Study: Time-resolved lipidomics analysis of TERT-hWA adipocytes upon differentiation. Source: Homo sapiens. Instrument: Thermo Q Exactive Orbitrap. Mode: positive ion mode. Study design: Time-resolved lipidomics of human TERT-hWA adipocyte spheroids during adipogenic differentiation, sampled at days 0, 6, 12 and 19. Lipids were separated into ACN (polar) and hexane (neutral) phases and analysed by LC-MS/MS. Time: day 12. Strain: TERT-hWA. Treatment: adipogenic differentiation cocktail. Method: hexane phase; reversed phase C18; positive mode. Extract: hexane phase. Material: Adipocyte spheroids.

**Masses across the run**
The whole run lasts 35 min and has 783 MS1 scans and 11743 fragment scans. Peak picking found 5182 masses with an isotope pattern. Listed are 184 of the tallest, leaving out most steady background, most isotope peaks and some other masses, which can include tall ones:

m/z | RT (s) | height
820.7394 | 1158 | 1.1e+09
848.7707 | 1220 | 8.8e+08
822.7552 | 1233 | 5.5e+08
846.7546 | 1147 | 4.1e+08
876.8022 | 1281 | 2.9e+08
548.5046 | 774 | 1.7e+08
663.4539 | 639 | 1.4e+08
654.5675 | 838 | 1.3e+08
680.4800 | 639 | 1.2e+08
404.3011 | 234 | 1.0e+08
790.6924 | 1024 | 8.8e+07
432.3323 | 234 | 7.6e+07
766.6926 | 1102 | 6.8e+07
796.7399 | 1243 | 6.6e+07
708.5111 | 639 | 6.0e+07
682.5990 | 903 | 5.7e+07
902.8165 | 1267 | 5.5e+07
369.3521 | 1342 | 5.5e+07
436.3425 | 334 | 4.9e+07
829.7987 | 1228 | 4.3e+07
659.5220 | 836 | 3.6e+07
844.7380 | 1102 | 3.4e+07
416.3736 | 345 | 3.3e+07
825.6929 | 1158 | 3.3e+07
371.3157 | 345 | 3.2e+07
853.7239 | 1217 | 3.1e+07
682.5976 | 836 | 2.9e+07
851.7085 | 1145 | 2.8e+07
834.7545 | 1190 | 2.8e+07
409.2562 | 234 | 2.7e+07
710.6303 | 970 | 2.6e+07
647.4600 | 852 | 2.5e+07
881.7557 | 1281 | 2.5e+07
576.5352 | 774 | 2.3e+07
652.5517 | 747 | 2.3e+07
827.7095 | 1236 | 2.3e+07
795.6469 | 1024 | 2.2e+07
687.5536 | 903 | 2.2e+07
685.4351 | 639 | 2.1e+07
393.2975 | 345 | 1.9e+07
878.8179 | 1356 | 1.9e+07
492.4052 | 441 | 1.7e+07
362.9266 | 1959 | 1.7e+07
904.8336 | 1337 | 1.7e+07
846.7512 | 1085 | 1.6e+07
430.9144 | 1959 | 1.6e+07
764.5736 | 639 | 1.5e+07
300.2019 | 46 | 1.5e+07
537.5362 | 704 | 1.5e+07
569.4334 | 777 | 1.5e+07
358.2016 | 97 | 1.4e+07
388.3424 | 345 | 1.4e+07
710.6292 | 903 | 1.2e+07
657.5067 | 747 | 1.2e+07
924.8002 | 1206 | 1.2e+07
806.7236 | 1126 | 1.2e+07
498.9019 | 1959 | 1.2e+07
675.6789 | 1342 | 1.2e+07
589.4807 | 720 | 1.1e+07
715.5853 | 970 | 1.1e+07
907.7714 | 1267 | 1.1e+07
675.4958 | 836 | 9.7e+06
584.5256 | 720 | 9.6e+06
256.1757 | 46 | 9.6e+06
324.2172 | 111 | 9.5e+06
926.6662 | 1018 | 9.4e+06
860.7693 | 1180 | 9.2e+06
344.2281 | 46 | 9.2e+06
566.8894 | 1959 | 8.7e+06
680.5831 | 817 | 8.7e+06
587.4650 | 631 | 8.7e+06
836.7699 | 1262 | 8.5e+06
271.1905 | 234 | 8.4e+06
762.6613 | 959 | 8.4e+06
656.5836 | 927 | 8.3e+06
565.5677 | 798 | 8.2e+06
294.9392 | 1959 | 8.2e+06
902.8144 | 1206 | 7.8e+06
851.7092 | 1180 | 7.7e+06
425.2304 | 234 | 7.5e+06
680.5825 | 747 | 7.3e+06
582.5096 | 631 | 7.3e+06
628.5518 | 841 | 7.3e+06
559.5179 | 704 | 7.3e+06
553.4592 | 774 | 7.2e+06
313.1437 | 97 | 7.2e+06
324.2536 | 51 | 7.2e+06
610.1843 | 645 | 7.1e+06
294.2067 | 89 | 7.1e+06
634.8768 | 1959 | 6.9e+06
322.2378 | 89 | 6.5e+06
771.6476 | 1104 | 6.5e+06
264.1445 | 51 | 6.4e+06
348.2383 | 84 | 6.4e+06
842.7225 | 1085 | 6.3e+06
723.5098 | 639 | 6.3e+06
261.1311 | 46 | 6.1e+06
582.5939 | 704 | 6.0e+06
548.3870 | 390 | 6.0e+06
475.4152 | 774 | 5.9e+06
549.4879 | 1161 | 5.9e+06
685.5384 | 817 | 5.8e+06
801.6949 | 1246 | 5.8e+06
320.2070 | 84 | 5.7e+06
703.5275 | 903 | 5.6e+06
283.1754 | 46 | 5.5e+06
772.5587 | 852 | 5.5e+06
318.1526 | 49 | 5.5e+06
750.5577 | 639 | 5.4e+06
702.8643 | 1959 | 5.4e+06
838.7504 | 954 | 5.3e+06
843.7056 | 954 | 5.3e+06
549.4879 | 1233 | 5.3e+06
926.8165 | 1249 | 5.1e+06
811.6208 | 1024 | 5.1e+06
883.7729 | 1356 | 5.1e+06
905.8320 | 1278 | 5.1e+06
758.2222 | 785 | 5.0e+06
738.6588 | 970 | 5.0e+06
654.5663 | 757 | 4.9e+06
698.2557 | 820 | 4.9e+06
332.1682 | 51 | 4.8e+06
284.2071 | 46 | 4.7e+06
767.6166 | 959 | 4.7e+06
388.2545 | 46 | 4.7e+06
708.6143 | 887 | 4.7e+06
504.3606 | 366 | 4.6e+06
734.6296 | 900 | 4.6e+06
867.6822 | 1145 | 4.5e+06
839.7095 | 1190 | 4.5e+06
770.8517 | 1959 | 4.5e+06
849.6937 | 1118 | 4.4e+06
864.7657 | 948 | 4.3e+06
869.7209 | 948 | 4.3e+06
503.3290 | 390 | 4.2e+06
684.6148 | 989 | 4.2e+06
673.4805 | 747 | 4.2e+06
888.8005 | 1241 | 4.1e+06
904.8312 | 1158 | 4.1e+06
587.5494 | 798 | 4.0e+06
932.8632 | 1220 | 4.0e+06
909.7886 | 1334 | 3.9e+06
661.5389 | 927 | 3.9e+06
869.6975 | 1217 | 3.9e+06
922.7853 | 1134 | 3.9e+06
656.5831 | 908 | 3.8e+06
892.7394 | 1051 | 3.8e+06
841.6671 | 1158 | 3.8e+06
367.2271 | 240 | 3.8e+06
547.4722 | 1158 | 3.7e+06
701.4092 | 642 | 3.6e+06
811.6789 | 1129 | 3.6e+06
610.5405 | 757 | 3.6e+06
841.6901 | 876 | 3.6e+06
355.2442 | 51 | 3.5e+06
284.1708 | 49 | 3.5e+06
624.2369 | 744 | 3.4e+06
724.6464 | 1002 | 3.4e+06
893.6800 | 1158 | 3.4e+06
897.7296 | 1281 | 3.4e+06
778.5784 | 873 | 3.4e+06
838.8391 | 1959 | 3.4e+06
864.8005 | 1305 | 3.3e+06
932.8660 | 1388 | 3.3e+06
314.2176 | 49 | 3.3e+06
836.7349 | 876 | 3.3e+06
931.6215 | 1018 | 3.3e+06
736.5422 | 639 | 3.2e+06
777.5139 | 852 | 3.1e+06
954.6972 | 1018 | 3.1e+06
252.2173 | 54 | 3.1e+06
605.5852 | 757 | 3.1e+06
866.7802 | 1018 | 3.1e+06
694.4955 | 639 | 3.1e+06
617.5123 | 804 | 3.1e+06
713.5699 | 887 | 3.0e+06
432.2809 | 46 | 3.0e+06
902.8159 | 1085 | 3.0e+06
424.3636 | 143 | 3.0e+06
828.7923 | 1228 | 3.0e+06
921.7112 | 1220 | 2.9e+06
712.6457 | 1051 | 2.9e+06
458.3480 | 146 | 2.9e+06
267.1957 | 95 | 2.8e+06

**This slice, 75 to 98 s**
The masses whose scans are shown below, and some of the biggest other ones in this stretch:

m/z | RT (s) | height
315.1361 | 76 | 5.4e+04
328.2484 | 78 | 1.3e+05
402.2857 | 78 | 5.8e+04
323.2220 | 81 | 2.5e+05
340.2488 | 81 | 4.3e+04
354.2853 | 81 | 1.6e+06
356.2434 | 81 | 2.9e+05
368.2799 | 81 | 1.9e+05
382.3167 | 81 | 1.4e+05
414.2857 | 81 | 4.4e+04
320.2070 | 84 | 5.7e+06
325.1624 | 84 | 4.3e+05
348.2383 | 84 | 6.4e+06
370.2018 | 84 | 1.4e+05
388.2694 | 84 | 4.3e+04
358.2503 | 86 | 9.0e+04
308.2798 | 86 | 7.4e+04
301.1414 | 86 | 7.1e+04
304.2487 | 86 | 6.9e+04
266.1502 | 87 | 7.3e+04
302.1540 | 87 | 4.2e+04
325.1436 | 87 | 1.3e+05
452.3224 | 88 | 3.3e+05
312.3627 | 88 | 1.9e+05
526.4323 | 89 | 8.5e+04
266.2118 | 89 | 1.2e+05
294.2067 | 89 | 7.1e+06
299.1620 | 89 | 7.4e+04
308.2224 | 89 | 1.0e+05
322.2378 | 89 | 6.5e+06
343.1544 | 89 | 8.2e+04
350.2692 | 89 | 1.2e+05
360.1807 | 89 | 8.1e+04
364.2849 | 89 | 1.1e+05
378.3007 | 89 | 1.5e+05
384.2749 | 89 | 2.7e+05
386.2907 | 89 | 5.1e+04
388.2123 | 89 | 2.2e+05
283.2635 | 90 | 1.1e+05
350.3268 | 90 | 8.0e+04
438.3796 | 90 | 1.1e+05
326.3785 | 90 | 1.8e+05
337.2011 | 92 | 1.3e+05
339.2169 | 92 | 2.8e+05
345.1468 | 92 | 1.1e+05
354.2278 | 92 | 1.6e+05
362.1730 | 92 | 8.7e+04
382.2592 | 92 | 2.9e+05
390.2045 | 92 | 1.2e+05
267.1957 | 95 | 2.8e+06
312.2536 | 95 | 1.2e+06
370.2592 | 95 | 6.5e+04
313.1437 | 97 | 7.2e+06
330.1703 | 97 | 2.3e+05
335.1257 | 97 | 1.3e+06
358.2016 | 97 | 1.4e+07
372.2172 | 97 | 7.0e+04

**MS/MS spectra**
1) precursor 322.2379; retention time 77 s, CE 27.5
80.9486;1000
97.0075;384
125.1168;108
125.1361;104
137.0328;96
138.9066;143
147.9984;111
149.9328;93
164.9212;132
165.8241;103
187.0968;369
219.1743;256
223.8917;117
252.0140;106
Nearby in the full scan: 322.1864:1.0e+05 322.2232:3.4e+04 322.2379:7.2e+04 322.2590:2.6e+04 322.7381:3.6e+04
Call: Ion formula probably C19H32NO3+. A better scan would help confirm this. Much of the strong signal is not assigned to this ion. The spectrum may be mixed.

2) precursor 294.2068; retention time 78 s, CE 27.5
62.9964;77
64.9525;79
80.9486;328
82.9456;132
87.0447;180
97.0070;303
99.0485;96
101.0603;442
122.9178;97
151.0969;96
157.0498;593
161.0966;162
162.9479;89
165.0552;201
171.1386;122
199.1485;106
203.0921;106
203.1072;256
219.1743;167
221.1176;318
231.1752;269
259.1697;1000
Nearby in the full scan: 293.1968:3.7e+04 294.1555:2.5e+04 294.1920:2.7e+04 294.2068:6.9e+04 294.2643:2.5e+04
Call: Likely formula C17H24O3 ([M+NH4]+, ion C17H28NO3+). The spectrum may be mixed.
Chance of each structure for C17H24O3 [M+NH4]+: 5-(4-tert-butylphenyl)-3,3-dimethyl-5-oxopentanoic acid, CC(C)(CC(=O)O)CC(=O)c1ccc(C(C)(C)C)cc1: 0.15 | 3,5-Di-tert-butyl-4-hydroxycinnamic acid, (E)-, CC(C)(C)c1cc(C=CC(=O)O)cc(C(C)(C)C)c1O: 0.09 | other: 0.76
Peak assignments: 259.1697: C17H23O2+ (H2O + NH3 lost) | 231.1752: C16H23O+ (CH5NO2 lost) | 221.1176: C13H17O3+ (C4H11N lost) | 219.1743: C15H23O+ (C2H5NO2 lost) | 199.1485: C15H19+ | 171.1386: C10H19O2+ | 165.0552: C9H9O3+ | 161.0966: C11H13O+ | 101.0603: C5H9O2+ | 87.0447: C4H7O2+

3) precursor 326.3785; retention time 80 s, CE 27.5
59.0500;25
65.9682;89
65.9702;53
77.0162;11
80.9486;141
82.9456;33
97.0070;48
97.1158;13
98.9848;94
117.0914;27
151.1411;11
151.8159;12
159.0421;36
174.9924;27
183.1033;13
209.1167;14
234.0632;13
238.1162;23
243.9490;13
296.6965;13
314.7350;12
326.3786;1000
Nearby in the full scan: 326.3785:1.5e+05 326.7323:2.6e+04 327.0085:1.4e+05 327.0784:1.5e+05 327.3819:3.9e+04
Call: Small ions: 117.0914 C6H13O2+, 59.0500 C3H7O+.

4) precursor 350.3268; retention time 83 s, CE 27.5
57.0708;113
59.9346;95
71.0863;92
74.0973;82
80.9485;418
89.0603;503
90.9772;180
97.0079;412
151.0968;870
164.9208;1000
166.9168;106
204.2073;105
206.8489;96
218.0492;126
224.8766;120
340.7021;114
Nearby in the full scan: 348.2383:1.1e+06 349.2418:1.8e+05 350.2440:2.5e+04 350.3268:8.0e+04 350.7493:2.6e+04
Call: Ion formula probably C19H44NO4+. A better scan would help confirm this. Much of the strong signal is not assigned to this ion. The spectrum may be mixed.

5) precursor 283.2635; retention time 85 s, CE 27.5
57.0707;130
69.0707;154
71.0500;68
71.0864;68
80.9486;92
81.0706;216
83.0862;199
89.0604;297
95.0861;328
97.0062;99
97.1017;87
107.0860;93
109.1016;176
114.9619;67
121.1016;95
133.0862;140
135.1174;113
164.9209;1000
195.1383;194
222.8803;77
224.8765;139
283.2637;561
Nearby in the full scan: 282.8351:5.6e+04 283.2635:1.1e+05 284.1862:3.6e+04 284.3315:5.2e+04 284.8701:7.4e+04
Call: Likely formula C18H34O2 ([M+H]+, ion C18H35O2+). The spectrum may be mixed.
Peak assignments: 283.2637: precursor | 135.1174: C10H15+ | 121.1016: C9H13+ | 109.1016: C8H13+ | 107.0860: C8H11+ | 97.1017: C7H13+ | 95.0861: C7H11+ | 83.0862: C6H11+ | 81.0706: C6H9+ | 71.0864: C5H11+ | 71.0500: C4H7O+ | 69.0707: C5H9+ | 57.0707: C4H9+

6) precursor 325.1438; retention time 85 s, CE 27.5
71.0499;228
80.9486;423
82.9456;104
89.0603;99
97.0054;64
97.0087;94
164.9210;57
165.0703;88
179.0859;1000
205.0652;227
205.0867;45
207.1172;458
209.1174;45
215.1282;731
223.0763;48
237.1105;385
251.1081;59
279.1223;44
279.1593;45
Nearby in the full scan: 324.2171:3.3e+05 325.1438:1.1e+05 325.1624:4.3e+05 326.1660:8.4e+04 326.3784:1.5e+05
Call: Likely formula C20H20O4 ([M+H]+, ion C20H21O4+). The spectrum may be mixed.
Peak assignments: 251.1081: C17H15O2+ (C3H6O2 lost) | 223.0763: C15H11O2+ | 209.1174: C12H17O3+ | 207.1172: C16H15+ | 205.0867: C12H13O3+ | 205.0652: C15H9O+ | 179.0859: C14H11+ | 165.0703: C13H9+ | 71.0499: C4H7O+

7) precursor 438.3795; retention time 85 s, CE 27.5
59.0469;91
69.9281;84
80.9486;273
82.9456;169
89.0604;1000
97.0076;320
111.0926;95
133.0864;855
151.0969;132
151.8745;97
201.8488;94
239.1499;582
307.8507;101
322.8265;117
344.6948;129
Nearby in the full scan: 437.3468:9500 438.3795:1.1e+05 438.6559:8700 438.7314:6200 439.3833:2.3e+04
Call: Likely formula C23H48O6 ([M+NH4]+, ion C23H52NO6+).
Chance of each structure for C23H48O6 [M+NH4]+: 2-[2-[2-[2-(2-tridecoxyethoxy)ethoxy]ethoxy]ethoxy]ethanol, CCCCCCCCCCCCCOCCOCCOCCOCCOCCO: 0.30 | CCCCCCCCCCCC(C)OCCOCCOCCOCCOCCO (in silico): 0.05 | other: 0.65
Peak assignments: 239.1499: C10H23O6+ | 151.0969: C6H15O4+

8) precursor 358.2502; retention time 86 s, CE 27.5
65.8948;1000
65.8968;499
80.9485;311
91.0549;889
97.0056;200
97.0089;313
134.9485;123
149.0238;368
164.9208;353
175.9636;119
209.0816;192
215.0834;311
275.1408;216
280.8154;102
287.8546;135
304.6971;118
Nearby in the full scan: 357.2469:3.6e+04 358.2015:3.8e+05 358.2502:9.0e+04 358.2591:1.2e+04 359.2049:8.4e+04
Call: Ion formula probably C19H34NO5+. The selected precursor is its M+2 isotope peak. The spectrum may be mixed.

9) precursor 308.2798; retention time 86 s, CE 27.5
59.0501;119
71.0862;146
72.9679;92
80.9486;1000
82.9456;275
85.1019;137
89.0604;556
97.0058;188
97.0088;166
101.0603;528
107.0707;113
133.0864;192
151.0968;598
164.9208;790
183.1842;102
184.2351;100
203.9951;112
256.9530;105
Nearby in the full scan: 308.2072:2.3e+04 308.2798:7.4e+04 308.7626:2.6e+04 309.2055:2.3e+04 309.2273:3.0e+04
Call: Likely formula C16H34O4 ([M+NH4]+, ion C16H38NO4+). Much of the strong signal is not assigned to this ion. The spectrum may be mixed.

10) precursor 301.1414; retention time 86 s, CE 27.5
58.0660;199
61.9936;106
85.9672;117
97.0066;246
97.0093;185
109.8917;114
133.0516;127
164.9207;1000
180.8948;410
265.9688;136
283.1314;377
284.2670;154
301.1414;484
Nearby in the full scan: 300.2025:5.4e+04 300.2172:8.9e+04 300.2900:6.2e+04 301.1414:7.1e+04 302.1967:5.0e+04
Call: Composition C16H22NaO4+; not identified further. Another ion of the same compound would help confirm this. Much of the strong signal is not assigned to this ion. The spectrum may be mixed.

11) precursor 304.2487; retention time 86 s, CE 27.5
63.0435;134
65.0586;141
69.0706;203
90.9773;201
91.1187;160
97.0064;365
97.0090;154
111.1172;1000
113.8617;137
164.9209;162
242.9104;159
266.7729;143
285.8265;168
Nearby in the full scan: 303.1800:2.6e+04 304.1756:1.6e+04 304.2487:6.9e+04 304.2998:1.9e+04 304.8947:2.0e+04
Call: Composition C16H34NO4+; not identified further. The spectrum may be mixed.

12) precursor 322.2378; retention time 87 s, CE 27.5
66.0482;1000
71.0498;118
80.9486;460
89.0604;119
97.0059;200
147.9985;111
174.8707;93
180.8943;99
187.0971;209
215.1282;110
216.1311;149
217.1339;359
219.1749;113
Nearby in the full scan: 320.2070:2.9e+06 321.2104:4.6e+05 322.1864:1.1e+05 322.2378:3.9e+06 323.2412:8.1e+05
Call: Ion formula probably C19H32NO3+. Much of the strong signal is not assigned to this ion.

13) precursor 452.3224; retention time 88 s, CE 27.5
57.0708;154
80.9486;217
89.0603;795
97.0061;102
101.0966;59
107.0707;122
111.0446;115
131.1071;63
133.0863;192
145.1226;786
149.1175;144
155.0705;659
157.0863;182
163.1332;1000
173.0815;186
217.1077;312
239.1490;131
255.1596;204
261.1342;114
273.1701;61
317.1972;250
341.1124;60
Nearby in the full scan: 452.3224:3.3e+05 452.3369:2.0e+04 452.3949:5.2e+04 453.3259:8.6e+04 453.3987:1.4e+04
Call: [M+NH4]+ of C22H42O8, probably Bis[2-(2-butoxyethoxy)ethyl] hexandioate, CCCCOCCOCCOC(=O)CCCCC(=O)OCCOCCOCCCC.
Chance of each structure for C22H42O8 [M+NH4]+: Bis[2-(2-butoxyethoxy)ethyl] hexandioate, CCCCOCCOCCOC(=O)CCCCC(=O)OCCOCCOCCCC: 0.71 | other: 0.29
Peak assignments: 239.1490: C10H23O6+ | 217.1077: C10H17O5+ | 173.0815: C8H13O4+ | 163.1332: C8H19O3+ (piece *OCCOCCOCCCC) | 157.0863: C8H13O3+ | 155.0705: C8H11O3+ | 149.1175: C7H17O3+ | 145.1226: C8H17O2+ (piece *CCOCCOCCCC) | 133.0863: C6H13O3+ | 131.1071: C7H15O2+ (piece *COCCOCCCC) | 111.0446: C6H7O2+ | 107.0707: C4H11O3+ | 101.0966: C6H13O+ (piece *CCOCCCC) | 89.0603: C4H9O2+ | 57.0708: C4H9+ (piece *CCCC)

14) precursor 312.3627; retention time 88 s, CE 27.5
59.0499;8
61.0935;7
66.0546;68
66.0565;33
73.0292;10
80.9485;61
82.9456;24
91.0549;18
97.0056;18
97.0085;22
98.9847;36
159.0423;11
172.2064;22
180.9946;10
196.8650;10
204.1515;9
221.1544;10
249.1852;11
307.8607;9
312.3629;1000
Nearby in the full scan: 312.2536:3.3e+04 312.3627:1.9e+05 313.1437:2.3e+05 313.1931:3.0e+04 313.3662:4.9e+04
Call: Small ions: 172.2064 C11H26N+, 91.0549 C7H7+, 73.0292 C3H5O2+, 59.0499 C3H7O+.

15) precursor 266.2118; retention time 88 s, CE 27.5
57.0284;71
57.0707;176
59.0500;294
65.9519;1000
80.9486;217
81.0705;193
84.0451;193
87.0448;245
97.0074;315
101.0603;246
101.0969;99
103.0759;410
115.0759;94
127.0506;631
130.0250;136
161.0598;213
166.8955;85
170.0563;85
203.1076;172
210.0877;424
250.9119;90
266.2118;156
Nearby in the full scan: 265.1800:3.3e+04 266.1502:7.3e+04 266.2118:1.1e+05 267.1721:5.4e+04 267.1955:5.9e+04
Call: Small ions: 115.0759 C6H11O2+, 103.0759 C5H11O2+, 101.0969 C6H13O+, 101.0603 C5H9O2+, 87.0448 C4H7O2+, 84.0451 C4H6NO+, 81.0705 C6H9+, 59.0500 C3H7O+, 57.0707 C4H9+. The spectrum may be mixed.

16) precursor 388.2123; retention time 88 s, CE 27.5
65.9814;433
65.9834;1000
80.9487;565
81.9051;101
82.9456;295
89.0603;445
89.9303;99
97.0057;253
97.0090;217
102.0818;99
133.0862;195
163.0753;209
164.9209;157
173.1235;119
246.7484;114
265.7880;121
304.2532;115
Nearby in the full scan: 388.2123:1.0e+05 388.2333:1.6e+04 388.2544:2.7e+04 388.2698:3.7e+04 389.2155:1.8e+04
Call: Ion formula probably C22H30NO5+. The call may need more than this one scan. Much of the strong signal is not assigned to this ion.

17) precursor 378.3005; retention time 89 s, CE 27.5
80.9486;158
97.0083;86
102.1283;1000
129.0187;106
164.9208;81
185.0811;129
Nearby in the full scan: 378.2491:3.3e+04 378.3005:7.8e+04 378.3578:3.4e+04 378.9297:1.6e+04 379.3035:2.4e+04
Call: Small ions: 102.1283 C6H16N+. Tentative formulas, best first: C23H40NO3+ 0.55. If right, neutral C23H39NO3, [M+H]+. The spectrum may be mixed.

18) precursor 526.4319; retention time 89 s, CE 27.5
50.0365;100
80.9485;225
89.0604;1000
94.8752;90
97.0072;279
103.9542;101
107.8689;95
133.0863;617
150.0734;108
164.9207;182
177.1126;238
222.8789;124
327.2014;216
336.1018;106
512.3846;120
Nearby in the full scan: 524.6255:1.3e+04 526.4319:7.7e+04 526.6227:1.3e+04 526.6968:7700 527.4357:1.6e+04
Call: Likely formula C27H56O8 ([M+NH4]+, ion C27H60NO8+). Class: Organooxygen compounds. A better scan would help confirm this.
Chance of each structure for C27H56O8 [M+NH4]+: CCCCCCCCCCCCCOCCOCCOCCOCCOCCOCCOCCO: 0.32 | CC(C)CCCCCCCCCCOCCOCCOCCOCCOCCOCCOCCO: 0.05 | other: 0.63
Peak assignments: 327.2014: C14H31O8+

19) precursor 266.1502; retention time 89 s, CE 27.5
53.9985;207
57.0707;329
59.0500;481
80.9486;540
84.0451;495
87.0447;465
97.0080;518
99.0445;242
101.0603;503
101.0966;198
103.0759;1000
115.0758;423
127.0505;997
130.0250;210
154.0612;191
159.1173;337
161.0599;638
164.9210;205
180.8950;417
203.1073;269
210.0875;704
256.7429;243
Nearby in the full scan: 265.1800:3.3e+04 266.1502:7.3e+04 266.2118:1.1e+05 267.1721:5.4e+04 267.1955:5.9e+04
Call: Losses from the precursor: C4H8 to 210.0875. Small ions: 159.1173 C12H15+, 154.0612 C6H8N3O2+, 127.0505 C5H7N2O2+, 115.0758 C6H11O2+, 103.0759 C5H11O2+, 101.0966 C6H13O+, 101.0603 C5H9O2+, 99.0445 C5H7O2+, 87.0447 C4H7O2+, 84.0451 C4H6NO+, 59.0500 C3H7O+, 57.0707 C4H9+. Tentative formulas, best first: C13H20N3O3+ 0.44. The spectrum may be mixed.

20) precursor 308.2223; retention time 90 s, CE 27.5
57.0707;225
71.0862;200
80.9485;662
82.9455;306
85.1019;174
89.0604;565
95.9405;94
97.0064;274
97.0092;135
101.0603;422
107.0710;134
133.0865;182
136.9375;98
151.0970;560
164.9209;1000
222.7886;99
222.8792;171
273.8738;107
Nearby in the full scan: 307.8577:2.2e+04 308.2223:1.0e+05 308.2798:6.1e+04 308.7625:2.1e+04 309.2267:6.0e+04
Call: Small ions: 133.0865 C6H13O3+, 107.0710 C4H11O3+, 101.0603 C5H9O2+, 89.0604 C4H9O2+, 85.1019 C6H13+, 71.0862 C5H11+, 57.0707 C4H9+. The spectrum may be mixed.

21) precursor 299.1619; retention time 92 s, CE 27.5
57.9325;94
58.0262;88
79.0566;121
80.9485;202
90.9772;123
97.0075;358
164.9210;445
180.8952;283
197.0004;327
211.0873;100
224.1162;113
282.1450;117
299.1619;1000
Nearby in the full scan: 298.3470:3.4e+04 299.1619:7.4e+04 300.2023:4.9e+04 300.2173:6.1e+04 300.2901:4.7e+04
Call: This mass peaks at the same time as that of scan 2, and together they fit one molecule, C17H24O3, as [M+NH4]+ there and [M+Na]+ here. So this ion is probably C17H24NaO3+.

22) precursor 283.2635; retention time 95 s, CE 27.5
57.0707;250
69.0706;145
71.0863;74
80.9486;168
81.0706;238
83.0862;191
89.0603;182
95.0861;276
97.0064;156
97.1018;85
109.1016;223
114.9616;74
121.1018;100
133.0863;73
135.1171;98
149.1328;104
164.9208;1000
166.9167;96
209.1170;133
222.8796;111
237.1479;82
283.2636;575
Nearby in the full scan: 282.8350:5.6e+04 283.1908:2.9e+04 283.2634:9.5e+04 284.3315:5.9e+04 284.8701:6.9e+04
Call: Likely formula C18H34O2 ([M+H]+, ion C18H35O2+). The spectrum may be mixed.
Peak assignments: 283.2636: precursor | 149.1328: C11H17+ | 135.1171: C10H15+ | 121.1018: C9H13+ | 109.1016: C8H13+ | 97.1018: C7H13+ | 95.0861: C7H11+ | 83.0862: C6H11+ | 81.0706: C6H9+ | 71.0863: C5H11+ | 69.0706: C5H9+ | 57.0707: C4H9+

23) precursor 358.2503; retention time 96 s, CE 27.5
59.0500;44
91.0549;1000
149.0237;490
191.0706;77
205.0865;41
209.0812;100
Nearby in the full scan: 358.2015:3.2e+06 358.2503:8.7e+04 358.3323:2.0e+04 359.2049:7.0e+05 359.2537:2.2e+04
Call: Ion formula probably C19H34NO5+. The selected precursor is its M+2 isotope peak. The spectrum may be mixed.

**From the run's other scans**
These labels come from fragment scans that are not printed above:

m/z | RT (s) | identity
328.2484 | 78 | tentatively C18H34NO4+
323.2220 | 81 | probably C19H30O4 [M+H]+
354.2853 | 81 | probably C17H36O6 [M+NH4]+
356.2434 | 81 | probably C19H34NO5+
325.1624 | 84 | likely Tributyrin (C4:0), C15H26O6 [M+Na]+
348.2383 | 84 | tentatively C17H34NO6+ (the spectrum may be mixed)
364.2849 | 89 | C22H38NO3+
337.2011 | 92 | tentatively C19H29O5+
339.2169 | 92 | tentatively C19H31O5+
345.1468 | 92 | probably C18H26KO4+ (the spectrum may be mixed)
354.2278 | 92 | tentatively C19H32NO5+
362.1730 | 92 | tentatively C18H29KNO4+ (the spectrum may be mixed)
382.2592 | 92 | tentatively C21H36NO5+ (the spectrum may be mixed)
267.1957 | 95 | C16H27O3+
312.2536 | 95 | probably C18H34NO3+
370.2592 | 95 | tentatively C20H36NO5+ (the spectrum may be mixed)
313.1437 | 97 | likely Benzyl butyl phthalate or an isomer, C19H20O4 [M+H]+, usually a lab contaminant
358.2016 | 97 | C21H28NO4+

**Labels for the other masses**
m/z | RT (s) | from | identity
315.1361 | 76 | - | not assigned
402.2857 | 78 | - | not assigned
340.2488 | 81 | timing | probably [M+NH4]+ of the molecule that gives 323.2220 (C19H30O4)
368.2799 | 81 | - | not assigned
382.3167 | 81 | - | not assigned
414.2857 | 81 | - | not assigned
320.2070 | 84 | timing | probably [M+NH4]+ of the molecule that gives 325.1624 (likely Tributyrin (C4:0))
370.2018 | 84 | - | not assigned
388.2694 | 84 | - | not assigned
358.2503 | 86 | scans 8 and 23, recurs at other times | perhaps an isotope peak of C19H34NO5+ (perhaps background, or a peak's tail)
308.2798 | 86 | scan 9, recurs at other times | probably C16H34O4 [M+NH4]+ (the spectrum may be mixed) (perhaps background, or a peak's tail)
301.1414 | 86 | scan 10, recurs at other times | probably C16H22NaO4+ (the spectrum may be mixed) (perhaps background, or a peak's tail)
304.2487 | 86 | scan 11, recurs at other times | probably C16H34NO4+ (the spectrum may be mixed) (perhaps background, or a peak's tail)
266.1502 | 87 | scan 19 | not assigned
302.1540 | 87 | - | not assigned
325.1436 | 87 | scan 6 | probably C20H20O4 [M+H]+ (the spectrum may be mixed)
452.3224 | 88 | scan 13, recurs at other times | likely Bis[2-(2-butoxyethoxy)ethyl] hexandioate, C22H42O8 [M+NH4]+, usually a lab contaminant (perhaps background, or a peak's tail)
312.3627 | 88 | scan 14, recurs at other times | not assigned (perhaps background, or a peak's tail)
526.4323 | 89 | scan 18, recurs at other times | probably C27H56O8 [M+NH4]+ (perhaps background, or a peak's tail)
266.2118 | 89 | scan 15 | not assigned
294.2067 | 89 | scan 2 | probably C17H24O3 [M+NH4]+ (the spectrum may be mixed)
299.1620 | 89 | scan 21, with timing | probably [M+Na]+ of the molecule that gives 294.2067 (C17H24O3)
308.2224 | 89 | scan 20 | not assigned
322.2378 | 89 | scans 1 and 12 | tentatively C19H32NO3+ (the spectrum may be mixed)
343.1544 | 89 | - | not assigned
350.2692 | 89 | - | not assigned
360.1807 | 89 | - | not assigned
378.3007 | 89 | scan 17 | not assigned
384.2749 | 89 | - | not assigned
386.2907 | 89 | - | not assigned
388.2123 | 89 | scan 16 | tentatively C22H30NO5+ (the spectrum may be mixed)
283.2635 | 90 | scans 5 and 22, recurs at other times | probably C18H34O2 [M+H]+ (the spectrum may be mixed) (perhaps background, or a peak's tail)
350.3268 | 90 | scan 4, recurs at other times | tentatively C19H44NO4+ (the spectrum may be mixed) (perhaps background, or a peak's tail)
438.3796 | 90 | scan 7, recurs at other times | probably C23H48O6 [M+NH4]+ (perhaps background, or a peak's tail)
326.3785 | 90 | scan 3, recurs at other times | not assigned (perhaps background, or a peak's tail)
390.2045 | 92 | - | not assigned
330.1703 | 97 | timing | probably [M+NH4]+ of the molecule that gives 313.1437 (likely Benzyl butyl phthalate or an isomer), usually a lab contaminant
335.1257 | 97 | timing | probably [M+Na]+ of the molecule that gives 313.1437 (likely Benzyl butyl phthalate or an isomer), usually a lab contaminant
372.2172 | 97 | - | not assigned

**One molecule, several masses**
- At 81 s, 2 masses probably come from one molecule, C19H30O4: 323.2220 [M+H]+ and 340.2488 [M+NH4]+.
- At 84 s, 2 masses probably come from one molecule, likely Tributyrin (C4:0) (C15H26O6): 325.1624 [M+Na]+ and 320.2070 [M+NH4]+.
- At 89 s, 2 masses probably come from one molecule, C17H24O3: 294.2067 [M+NH4]+ and 299.1620 [M+Na]+.
- At 97 s, 3 masses probably come from one molecule, likely Benzyl butyl phthalate or an isomer (C19H20O4), usually a lab contaminant: 313.1437 [M+H]+, 335.1257 [M+Na]+ and 330.1703 [M+NH4]+.